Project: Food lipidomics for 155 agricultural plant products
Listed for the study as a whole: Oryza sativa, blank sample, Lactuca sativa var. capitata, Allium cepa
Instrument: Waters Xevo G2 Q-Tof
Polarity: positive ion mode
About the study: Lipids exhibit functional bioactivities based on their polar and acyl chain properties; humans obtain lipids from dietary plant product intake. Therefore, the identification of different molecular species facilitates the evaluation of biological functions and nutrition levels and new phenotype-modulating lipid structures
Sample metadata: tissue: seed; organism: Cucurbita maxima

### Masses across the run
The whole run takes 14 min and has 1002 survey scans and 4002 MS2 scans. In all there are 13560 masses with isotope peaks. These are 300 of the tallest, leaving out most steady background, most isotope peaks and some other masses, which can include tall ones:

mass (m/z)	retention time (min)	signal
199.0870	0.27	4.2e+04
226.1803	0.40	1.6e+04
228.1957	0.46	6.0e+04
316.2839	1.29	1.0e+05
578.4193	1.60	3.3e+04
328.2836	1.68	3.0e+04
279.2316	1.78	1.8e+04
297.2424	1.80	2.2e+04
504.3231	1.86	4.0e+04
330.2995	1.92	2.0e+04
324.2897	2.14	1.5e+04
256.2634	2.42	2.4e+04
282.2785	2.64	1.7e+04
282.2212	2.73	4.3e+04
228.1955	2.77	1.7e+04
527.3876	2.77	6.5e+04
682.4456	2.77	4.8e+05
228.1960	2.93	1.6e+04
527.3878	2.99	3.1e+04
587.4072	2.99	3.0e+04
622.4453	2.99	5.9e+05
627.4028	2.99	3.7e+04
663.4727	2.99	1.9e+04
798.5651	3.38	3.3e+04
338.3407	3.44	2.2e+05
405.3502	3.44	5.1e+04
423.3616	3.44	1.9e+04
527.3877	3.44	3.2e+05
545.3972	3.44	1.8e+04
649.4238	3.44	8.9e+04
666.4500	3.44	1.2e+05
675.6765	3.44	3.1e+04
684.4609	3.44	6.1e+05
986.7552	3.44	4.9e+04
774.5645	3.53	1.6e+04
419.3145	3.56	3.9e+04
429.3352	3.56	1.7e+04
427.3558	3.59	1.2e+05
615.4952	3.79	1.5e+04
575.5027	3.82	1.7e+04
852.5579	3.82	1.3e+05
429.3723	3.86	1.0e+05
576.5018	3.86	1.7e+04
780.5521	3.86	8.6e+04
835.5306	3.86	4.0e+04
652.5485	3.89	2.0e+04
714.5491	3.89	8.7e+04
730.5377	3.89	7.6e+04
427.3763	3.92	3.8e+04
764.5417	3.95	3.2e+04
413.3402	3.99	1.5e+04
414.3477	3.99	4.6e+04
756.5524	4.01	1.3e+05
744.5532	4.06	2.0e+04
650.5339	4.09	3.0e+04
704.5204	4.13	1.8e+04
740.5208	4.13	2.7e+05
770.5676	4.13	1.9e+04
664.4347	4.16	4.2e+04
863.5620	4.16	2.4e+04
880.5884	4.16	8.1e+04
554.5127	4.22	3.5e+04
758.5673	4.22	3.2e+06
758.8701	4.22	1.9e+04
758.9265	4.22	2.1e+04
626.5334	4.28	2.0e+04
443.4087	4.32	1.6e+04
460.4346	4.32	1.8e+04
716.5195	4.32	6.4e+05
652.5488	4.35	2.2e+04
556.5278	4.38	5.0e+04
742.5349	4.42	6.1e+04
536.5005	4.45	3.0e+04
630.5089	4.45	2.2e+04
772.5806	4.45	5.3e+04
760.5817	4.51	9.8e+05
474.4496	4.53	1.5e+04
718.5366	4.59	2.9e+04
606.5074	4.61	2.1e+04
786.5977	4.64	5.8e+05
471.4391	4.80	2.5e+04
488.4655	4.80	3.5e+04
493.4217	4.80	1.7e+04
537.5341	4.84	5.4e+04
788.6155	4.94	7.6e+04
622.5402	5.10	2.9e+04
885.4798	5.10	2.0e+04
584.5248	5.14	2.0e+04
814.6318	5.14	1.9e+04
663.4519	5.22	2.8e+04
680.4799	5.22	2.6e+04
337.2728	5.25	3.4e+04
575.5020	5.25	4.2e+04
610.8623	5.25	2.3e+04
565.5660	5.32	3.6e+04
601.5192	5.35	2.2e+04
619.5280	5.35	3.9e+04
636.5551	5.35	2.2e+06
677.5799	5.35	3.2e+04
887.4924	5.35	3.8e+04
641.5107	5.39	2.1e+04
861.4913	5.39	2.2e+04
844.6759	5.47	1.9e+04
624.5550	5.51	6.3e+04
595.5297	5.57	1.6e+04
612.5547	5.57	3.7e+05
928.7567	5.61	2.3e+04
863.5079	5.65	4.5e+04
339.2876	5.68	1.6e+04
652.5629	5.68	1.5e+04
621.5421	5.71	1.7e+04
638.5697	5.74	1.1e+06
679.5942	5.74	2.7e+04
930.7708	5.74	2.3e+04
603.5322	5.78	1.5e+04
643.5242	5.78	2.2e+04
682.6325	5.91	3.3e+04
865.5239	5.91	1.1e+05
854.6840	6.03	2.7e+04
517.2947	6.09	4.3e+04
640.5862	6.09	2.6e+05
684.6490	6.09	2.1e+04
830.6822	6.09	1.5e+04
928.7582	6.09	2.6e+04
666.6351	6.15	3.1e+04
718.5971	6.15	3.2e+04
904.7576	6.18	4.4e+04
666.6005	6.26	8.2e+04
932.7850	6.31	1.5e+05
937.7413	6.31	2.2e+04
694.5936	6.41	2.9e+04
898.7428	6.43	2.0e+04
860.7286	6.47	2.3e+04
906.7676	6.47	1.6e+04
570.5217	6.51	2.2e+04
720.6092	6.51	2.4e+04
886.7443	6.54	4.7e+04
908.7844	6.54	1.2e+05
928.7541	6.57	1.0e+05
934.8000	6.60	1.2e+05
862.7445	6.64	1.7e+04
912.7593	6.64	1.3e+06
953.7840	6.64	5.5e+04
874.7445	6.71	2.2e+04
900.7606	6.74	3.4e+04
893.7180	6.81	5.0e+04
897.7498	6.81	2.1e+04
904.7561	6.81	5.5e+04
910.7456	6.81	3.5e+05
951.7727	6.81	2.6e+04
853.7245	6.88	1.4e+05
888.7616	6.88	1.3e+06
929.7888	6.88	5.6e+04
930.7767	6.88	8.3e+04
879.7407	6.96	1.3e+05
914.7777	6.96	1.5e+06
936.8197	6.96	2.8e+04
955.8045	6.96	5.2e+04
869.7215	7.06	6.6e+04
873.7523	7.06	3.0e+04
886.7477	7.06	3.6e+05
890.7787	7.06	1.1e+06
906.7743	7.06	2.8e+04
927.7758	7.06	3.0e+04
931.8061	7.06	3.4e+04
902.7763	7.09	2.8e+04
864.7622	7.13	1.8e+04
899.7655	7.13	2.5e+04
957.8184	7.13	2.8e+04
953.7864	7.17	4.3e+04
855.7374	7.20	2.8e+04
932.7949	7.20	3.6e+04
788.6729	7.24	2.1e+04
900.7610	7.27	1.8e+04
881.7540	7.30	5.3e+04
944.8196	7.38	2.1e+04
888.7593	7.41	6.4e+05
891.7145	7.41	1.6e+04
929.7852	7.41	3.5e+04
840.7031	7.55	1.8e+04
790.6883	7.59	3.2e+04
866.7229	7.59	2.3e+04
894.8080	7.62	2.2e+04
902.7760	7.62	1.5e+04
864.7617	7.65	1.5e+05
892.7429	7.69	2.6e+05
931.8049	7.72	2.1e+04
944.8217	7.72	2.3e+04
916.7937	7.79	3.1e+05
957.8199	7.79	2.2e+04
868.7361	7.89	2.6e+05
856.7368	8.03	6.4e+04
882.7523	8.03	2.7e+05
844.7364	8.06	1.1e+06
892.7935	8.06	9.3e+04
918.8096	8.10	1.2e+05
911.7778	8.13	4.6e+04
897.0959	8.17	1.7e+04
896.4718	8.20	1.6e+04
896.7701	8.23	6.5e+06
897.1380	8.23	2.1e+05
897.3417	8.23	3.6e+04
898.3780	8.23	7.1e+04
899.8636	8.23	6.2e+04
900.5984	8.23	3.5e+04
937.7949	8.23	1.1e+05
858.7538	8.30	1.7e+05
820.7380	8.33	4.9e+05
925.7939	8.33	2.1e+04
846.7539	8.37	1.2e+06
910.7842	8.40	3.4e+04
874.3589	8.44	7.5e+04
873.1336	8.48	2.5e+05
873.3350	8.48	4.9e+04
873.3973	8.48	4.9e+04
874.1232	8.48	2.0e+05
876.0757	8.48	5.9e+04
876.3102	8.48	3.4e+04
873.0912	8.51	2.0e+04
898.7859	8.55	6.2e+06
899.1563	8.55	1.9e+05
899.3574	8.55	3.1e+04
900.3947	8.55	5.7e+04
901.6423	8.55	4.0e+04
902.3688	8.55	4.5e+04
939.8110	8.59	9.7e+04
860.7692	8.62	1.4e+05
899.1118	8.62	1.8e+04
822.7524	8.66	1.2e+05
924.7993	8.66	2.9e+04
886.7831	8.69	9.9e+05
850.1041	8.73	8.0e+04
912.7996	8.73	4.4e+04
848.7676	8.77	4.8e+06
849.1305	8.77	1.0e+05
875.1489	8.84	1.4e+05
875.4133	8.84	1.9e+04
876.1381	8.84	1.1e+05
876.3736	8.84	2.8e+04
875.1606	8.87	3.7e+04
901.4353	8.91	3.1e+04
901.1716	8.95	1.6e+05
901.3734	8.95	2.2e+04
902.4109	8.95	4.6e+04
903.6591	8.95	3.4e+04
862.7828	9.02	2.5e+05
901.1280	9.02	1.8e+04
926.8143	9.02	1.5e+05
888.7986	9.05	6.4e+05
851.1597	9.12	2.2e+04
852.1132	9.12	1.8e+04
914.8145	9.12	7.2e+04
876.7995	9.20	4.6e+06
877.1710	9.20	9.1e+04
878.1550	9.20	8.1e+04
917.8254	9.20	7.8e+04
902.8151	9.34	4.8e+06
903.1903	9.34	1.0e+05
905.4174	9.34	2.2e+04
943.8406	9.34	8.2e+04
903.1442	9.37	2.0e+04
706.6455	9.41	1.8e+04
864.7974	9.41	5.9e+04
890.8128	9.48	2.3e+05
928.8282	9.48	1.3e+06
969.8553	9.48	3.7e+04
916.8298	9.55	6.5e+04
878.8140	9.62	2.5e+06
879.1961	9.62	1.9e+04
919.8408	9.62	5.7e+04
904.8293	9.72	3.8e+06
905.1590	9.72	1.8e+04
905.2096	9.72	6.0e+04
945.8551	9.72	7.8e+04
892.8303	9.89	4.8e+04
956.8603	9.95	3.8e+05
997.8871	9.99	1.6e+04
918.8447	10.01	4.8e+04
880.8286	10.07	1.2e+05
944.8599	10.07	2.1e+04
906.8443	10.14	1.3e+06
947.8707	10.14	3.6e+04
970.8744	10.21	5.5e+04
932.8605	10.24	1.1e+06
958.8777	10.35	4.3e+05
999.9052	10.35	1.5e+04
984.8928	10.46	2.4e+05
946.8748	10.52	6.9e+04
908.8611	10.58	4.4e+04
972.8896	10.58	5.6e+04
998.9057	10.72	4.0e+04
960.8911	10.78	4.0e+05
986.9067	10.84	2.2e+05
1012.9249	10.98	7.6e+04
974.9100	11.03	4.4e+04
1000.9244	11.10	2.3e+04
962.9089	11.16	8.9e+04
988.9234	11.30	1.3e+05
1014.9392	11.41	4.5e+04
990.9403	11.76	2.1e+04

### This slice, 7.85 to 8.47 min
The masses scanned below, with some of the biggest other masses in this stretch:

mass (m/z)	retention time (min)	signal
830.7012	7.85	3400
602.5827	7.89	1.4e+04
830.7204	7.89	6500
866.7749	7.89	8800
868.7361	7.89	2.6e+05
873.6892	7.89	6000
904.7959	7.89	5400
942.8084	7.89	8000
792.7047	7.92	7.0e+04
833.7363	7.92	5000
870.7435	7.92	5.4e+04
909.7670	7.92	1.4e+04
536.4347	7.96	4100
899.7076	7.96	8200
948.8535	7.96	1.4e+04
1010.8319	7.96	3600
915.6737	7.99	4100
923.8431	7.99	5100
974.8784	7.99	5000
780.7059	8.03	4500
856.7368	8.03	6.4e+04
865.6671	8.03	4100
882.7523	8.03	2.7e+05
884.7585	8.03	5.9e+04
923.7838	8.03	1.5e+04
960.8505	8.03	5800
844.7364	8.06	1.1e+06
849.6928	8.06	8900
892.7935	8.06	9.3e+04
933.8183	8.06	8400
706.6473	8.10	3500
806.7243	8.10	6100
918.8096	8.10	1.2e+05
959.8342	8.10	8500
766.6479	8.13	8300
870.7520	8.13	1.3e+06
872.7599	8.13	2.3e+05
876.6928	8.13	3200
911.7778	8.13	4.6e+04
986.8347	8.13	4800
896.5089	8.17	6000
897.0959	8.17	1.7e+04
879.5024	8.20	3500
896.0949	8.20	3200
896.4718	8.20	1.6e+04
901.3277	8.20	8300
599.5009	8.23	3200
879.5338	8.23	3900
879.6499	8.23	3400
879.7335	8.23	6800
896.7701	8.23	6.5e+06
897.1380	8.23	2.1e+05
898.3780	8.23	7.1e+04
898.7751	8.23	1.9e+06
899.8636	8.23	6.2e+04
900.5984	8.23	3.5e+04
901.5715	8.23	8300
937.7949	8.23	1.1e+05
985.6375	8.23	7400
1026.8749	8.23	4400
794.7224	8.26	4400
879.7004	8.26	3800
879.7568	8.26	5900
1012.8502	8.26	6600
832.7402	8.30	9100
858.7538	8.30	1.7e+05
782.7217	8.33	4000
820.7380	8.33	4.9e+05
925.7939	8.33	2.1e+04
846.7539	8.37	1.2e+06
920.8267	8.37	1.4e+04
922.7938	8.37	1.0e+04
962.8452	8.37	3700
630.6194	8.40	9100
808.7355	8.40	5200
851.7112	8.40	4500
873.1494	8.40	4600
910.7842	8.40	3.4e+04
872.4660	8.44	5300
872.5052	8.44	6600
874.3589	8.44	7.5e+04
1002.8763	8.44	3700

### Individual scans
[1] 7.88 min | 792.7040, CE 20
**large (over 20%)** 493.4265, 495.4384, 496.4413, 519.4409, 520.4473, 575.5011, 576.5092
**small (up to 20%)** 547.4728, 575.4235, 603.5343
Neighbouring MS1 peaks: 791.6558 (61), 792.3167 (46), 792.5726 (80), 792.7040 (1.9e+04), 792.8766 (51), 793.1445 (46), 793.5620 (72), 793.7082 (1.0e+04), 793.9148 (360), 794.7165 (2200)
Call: Lipid: TG 46:2 (C49H90O6, [M+NH4]+).

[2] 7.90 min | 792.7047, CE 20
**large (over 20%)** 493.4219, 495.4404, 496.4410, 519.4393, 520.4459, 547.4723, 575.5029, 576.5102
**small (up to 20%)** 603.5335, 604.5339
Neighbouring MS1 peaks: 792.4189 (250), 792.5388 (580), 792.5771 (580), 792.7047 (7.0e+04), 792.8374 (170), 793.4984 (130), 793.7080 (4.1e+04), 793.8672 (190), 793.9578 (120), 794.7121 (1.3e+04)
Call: Level 3: TG 46:2 | C49H90O6 | [M+NH4]+.

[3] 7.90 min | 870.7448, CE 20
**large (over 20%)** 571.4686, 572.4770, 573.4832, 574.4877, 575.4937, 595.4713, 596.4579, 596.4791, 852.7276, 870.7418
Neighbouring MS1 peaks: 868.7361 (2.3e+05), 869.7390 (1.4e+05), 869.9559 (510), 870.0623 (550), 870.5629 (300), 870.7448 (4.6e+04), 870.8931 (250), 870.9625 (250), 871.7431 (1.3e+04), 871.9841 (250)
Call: The ion is C55H98NO6+. The selected precursor is its M+2 isotope peak.

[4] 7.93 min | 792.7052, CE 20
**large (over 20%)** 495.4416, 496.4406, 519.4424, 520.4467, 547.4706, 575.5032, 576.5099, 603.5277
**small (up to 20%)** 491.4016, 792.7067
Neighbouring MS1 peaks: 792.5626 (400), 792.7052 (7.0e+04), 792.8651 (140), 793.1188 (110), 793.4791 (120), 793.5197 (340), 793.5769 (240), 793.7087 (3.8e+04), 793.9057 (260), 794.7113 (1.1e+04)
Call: Level 3: TG 46:2 | C49H90O6 | [M+NH4]+.

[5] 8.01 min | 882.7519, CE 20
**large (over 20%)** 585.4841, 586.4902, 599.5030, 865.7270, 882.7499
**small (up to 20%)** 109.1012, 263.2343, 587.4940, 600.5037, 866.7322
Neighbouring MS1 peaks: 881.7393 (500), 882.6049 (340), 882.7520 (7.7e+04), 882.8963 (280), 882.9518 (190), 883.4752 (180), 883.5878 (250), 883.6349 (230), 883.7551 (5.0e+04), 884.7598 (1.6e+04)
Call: Lipid: TG 53:6 (C56H96O6, [M+NH4]+).

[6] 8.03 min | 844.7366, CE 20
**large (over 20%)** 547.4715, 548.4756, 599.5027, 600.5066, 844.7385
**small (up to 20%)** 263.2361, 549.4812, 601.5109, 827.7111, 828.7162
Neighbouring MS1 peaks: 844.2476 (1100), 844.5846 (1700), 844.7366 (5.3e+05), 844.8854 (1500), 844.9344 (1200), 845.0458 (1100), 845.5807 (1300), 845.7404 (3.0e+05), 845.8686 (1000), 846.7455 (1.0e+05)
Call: Lipid: TG 50:4 (C53H94O6, [M+NH4]+).

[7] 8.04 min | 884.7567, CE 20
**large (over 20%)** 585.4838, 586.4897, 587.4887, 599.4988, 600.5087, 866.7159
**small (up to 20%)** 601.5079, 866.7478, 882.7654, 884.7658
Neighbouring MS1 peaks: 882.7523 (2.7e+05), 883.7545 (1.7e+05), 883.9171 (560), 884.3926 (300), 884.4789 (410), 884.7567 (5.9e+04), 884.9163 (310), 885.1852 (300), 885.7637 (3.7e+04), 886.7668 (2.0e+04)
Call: Neutral losses: H2O to 866.7478. The ion is C56H100NO6+. The selected precursor is its M+2 isotope peak.

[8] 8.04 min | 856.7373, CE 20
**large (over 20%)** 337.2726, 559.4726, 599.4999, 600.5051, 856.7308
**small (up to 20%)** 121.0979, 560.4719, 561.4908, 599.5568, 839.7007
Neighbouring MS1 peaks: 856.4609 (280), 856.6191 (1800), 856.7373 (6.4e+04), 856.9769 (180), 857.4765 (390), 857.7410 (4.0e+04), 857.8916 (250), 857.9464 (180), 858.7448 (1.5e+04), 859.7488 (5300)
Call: triacylglycerol; TG 51:5; C54H94O6; [M+NH4]+. Only the total of carbons and double bonds is known.

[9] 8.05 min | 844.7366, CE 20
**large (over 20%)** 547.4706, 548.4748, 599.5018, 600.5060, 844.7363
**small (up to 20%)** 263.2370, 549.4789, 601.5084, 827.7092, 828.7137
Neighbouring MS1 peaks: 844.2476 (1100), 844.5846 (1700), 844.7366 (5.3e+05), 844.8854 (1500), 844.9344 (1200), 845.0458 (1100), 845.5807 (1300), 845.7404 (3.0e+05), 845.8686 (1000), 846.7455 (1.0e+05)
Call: Lipid: TG 50:4 (C53H94O6, [M+NH4]+).

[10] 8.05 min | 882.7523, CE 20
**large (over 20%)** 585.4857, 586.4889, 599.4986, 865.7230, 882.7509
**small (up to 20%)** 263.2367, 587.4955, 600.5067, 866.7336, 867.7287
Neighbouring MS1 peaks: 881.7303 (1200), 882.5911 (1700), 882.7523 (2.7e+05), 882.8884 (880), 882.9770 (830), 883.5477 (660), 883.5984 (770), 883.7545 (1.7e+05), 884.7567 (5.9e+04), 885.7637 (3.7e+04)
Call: Lipid: TG 53:6 (C56H96O6, [M+NH4]+).

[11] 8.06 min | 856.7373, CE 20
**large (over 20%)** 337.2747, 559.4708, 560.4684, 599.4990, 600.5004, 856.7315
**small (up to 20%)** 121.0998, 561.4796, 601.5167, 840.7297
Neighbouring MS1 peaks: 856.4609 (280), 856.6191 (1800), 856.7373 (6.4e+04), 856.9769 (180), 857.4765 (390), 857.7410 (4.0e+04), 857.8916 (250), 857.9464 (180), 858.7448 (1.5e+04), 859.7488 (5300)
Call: The ion is C54H98NO6+.

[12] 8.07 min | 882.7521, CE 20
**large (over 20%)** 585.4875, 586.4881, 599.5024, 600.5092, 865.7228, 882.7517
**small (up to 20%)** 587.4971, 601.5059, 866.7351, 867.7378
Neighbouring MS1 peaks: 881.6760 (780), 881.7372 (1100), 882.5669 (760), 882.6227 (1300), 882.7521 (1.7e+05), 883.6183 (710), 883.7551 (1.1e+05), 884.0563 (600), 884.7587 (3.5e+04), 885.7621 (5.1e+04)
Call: triacylglycerol; TG 53:6; C56H96O6; [M+NH4]+.

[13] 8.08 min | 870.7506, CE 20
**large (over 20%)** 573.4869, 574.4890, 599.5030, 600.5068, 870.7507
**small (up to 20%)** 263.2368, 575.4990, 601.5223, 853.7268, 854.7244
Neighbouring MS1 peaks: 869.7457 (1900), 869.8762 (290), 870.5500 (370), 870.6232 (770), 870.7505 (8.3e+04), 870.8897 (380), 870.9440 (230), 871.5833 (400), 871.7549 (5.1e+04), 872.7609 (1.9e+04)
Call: triacylglycerol; TG 52:5; C55H96O6; [M+NH4]+.

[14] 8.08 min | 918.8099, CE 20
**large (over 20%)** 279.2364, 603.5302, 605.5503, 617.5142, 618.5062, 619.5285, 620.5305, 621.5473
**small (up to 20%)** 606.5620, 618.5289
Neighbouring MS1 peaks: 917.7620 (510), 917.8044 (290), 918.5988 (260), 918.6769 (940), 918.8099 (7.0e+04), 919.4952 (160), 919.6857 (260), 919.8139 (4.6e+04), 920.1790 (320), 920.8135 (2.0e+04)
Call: The ion is C57H108NO7+. Likely class: Glycerolipids.

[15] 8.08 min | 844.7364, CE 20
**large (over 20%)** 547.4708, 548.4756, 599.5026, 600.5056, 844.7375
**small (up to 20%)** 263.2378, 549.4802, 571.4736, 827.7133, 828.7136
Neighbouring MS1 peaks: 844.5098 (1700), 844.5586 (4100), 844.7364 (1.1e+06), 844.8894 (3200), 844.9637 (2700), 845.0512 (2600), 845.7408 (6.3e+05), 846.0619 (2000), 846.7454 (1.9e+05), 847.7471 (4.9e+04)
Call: triacylglycerol; TG 50:4; C53H94O6; [M+NH4]+.

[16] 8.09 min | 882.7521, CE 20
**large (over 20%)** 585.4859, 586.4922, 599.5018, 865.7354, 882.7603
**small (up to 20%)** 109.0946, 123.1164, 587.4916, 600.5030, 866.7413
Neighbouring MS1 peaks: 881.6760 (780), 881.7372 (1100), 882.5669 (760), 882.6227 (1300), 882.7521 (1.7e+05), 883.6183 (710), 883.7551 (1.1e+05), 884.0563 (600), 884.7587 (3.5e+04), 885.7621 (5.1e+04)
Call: Lipid: TG 53:6 (C56H96O6, [M+NH4]+).

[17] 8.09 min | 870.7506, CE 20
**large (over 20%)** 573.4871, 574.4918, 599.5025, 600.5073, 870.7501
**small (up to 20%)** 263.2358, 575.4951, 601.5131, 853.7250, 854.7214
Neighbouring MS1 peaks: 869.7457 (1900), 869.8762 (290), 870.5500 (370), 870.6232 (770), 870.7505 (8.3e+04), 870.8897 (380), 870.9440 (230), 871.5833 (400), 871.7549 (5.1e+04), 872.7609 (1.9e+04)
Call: [M+NH4]+ of TG 52:5, C55H96O6 (rule-based lipid annotation).

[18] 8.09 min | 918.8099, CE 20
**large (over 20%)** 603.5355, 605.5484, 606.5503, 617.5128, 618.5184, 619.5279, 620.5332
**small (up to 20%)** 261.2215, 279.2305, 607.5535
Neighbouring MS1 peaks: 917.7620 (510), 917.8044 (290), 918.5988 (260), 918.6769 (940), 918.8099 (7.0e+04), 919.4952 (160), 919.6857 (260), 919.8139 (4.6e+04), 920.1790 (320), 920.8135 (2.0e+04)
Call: The ion is C57H108NO7+.

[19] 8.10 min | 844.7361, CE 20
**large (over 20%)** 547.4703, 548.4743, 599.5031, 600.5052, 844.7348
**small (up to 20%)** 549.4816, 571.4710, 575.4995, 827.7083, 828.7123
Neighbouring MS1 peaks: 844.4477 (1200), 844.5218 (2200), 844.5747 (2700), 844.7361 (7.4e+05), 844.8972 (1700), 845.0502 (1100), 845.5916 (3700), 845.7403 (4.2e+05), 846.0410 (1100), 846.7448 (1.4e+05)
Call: triacylglycerol; TG 50:4; C53H94O6; [M+NH4]+.

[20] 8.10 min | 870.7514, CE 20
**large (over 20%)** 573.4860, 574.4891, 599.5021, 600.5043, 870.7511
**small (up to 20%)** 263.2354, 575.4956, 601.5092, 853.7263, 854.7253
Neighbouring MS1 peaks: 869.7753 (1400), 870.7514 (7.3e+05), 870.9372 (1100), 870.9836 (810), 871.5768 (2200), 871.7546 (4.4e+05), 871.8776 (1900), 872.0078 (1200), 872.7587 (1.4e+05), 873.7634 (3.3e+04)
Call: [M+NH4]+ of TG 52:5, C55H96O6 (rule-based lipid annotation). Only the total of carbons and double bonds is known.

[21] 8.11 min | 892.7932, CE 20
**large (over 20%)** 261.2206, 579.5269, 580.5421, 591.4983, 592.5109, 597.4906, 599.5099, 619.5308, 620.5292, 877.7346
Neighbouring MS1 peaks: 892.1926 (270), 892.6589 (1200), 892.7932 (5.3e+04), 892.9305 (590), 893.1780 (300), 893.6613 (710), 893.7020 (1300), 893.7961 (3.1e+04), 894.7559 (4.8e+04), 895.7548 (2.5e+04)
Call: The ion is C55H106NO7+.

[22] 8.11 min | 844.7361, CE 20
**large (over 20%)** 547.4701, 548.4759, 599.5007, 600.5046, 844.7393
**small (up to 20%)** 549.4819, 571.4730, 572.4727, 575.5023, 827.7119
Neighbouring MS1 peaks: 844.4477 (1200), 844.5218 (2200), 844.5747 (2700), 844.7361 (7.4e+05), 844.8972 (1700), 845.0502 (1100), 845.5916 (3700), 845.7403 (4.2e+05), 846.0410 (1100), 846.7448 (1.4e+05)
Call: Lipid: TG 50:4 (C53H94O6, [M+NH4]+).

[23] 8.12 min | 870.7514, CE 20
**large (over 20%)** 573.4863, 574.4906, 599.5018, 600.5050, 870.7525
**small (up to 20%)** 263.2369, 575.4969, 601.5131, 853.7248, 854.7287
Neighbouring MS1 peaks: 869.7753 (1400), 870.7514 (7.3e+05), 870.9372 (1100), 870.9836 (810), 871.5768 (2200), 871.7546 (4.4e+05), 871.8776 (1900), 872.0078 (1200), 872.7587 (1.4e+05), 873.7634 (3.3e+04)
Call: [M+NH4]+ of TG 52:5, C55H96O6 (rule-based lipid annotation).

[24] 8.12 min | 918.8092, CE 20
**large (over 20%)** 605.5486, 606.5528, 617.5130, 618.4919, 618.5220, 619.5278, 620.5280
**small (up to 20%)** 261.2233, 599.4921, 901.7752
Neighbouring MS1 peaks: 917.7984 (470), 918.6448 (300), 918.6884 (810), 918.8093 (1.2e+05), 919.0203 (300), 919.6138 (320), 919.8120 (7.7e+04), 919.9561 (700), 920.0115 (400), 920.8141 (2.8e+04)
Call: The ion is C57H108NO7+.

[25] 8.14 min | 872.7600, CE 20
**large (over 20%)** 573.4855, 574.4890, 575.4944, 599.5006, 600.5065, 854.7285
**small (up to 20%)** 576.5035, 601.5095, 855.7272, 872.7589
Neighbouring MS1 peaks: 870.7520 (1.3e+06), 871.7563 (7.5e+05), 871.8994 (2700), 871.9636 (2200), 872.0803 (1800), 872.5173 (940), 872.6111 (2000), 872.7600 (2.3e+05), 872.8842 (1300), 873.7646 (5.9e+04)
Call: The ion is C55H100NO6+. The selected precursor is its M+2 isotope peak.

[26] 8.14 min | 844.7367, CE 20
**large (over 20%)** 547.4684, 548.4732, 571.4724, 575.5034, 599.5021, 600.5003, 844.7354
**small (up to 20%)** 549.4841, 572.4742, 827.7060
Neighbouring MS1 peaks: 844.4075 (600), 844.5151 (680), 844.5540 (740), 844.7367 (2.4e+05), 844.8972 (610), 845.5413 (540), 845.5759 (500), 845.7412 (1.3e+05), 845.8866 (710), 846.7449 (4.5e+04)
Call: The ion is C53H98NO6+.

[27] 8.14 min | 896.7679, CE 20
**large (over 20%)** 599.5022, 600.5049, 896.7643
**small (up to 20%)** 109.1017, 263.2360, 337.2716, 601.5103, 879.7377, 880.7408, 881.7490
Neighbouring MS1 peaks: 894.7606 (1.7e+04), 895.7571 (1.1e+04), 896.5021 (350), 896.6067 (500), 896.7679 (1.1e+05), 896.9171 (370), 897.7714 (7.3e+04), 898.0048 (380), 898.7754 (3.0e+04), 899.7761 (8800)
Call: Level 3: TG 54:6 | C57H98O6 | [M+NH4]+.

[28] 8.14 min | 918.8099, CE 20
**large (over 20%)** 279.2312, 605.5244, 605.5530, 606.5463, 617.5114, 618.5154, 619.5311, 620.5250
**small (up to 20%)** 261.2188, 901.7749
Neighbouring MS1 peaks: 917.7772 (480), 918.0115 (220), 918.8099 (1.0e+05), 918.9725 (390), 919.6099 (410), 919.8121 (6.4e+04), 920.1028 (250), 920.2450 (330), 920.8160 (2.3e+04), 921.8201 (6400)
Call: The ion is C57H108NO7+.

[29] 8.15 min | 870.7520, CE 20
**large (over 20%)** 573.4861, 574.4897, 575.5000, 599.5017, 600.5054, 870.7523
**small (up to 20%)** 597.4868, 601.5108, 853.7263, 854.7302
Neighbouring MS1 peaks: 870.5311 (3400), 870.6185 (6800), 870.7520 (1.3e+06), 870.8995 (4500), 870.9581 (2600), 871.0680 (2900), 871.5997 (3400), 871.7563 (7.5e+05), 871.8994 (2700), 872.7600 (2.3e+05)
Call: [M+NH4]+ of TG 52:5, C55H96O6 (rule-based lipid annotation).

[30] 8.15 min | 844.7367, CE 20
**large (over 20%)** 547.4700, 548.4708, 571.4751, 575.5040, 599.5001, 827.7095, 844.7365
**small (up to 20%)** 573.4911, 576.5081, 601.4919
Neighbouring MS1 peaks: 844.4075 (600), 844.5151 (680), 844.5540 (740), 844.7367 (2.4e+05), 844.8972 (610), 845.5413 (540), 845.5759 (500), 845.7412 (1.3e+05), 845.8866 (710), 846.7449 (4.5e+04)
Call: The ion is C53H98NO6+. Likely class: Glycerolipids.

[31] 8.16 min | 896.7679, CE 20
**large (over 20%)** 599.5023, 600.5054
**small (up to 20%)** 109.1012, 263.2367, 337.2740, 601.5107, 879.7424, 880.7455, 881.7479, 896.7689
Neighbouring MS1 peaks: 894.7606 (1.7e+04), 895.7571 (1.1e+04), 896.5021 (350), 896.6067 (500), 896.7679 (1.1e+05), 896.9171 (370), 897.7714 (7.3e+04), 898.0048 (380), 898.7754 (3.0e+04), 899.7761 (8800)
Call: Lipid: TG 54:6 (C57H98O6, [M+NH4]+).

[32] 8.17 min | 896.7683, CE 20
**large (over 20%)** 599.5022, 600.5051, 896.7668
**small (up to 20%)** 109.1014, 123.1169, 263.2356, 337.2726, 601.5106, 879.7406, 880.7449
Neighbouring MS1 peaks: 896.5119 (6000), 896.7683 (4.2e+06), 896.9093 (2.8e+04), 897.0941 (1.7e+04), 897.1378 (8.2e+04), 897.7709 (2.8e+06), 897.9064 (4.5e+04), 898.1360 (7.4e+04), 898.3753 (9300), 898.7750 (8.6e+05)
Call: [M+NH4]+ of TG 54:6, C57H98O6 (rule-based lipid annotation).

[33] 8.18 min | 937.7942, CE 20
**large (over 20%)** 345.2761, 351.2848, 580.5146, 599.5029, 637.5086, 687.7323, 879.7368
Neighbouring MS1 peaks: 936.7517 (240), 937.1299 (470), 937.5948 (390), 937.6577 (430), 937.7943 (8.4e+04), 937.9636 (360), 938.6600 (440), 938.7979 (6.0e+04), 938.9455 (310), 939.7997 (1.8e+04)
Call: The ion is C59H105N2O6+. Another ion of the same compound would help confirm this.

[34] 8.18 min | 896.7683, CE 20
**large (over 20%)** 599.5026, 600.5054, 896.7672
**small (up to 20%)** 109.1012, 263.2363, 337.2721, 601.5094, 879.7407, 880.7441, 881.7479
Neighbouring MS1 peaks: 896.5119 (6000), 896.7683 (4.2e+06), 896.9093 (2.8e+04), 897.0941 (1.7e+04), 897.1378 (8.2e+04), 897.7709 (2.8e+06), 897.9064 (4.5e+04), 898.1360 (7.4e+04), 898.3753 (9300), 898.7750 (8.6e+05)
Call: Lipid: TG 54:6 (C57H98O6, [M+NH4]+).

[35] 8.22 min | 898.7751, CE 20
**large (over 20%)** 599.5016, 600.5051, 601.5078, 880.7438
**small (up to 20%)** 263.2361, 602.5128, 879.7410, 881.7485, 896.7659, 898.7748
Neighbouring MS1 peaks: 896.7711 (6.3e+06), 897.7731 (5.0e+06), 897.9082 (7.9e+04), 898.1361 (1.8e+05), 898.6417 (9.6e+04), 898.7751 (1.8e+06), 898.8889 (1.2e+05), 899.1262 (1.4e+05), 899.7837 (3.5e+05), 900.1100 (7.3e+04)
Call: The ion is C57H102NO6+. Likely class: Glycerolipids. The selected precursor is its M+2 isotope peak.

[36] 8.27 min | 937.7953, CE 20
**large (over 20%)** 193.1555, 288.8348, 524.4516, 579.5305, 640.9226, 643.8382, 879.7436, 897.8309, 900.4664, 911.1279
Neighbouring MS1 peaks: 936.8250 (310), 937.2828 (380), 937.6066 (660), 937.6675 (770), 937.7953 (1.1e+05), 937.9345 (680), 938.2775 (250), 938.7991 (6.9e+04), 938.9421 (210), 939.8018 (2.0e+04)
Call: The ion is C59H105N2O6+. Another ion of the same compound would help confirm this. Much of the strong signal is not assigned to this ion.

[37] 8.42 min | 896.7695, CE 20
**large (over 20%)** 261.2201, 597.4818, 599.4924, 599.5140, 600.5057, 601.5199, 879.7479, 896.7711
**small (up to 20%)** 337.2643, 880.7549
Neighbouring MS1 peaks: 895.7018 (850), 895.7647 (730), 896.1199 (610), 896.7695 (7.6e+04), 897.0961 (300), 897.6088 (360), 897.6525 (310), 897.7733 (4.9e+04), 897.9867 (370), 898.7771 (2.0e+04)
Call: The ion is C57H102NO6+.

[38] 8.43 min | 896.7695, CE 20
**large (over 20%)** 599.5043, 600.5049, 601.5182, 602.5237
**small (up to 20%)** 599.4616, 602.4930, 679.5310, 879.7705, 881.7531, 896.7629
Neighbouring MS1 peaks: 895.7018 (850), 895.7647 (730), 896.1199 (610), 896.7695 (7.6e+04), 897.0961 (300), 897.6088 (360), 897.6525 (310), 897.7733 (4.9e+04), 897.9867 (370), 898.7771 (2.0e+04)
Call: triacylglycerol; TG 54:6; C57H98O6; [M+NH4]+.

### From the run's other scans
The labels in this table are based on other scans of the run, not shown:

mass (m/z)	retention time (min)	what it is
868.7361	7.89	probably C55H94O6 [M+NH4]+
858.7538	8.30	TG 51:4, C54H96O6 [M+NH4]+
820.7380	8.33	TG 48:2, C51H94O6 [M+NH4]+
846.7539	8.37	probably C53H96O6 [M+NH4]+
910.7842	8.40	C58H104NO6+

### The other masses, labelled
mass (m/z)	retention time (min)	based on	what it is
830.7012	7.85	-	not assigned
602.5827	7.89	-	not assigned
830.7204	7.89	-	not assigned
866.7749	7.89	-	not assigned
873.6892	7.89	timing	probably [M+Na]+ of the molecule that gives 868.7361 (C55H94O6)
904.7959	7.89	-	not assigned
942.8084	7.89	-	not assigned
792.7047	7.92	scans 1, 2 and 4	TG 46:2, C49H90O6 [M+NH4]+
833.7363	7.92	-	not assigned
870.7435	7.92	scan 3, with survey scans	probably an isotope peak of 868.7361
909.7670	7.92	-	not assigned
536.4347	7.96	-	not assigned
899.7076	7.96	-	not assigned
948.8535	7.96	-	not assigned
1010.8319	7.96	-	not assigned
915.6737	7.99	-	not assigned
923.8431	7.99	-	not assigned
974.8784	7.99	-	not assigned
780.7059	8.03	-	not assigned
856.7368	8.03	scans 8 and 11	TG 51:5, C54H94O6 [M+NH4]+
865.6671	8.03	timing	probably [M+K]+ of the molecule that gives 844.7364 (TG 50:4)
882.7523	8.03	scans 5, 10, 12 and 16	TG 53:6, C56H96O6 [M+NH4]+
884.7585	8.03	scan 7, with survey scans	probably an isotope peak of 882.7523
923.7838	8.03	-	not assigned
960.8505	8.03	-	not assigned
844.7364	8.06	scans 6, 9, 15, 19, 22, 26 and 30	TG 50:4, C53H94O6 [M+NH4]+
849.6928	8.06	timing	probably [M+Na]+ of the molecule that gives 844.7364 (TG 50:4)
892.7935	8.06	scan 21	C55H106NO7+
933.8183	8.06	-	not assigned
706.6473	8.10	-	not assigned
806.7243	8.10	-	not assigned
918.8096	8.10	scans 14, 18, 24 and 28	C57H108NO7+
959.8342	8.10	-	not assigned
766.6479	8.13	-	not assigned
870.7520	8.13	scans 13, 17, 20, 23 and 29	TG 52:5, C55H96O6 [M+NH4]+
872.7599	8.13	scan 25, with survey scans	probably an isotope peak of 870.7520
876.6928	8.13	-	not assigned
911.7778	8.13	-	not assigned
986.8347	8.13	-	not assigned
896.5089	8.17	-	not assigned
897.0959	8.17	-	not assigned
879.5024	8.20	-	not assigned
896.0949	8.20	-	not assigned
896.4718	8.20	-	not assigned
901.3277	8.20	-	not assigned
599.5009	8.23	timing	probably an in-source fragment of the molecule that gives 896.7701 (TG 54:6)
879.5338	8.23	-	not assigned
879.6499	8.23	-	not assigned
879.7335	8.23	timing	probably an in-source fragment of the molecule that gives 896.7701 (TG 54:6)
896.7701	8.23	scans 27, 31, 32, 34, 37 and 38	TG 54:6, C57H98O6 [M+NH4]+
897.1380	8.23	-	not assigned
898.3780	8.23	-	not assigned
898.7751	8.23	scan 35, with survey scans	probably an isotope peak of 896.7701
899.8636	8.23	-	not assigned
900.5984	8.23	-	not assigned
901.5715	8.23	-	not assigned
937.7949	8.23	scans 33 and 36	probably C59H105N2O6+
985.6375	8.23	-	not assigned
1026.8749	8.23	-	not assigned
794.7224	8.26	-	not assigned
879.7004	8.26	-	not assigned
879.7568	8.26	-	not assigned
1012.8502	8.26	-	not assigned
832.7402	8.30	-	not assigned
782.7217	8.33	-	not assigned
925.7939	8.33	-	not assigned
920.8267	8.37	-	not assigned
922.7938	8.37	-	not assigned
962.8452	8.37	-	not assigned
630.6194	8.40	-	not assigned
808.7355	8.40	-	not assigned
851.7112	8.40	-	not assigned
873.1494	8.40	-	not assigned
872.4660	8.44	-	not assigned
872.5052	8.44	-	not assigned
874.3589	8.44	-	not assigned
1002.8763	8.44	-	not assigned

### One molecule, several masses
- At 7.89 min, 2 masses probably come from one molecule, C55H94O6: 868.7361 [M+NH4]+ and 873.6892 [M+Na]+.
- At 8.06 min, 3 masses probably come from one molecule, TG 50:4 (C53H94O6): 844.7364 [M+NH4]+, 849.6928 [M+Na]+ and 865.6671 [M+K]+.
- At 8.23 min, 3 masses probably come from one molecule, TG 54:6 (C57H98O6): 896.7701 [M+NH4]+, 599.5009 fragment and 879.7335 fragment.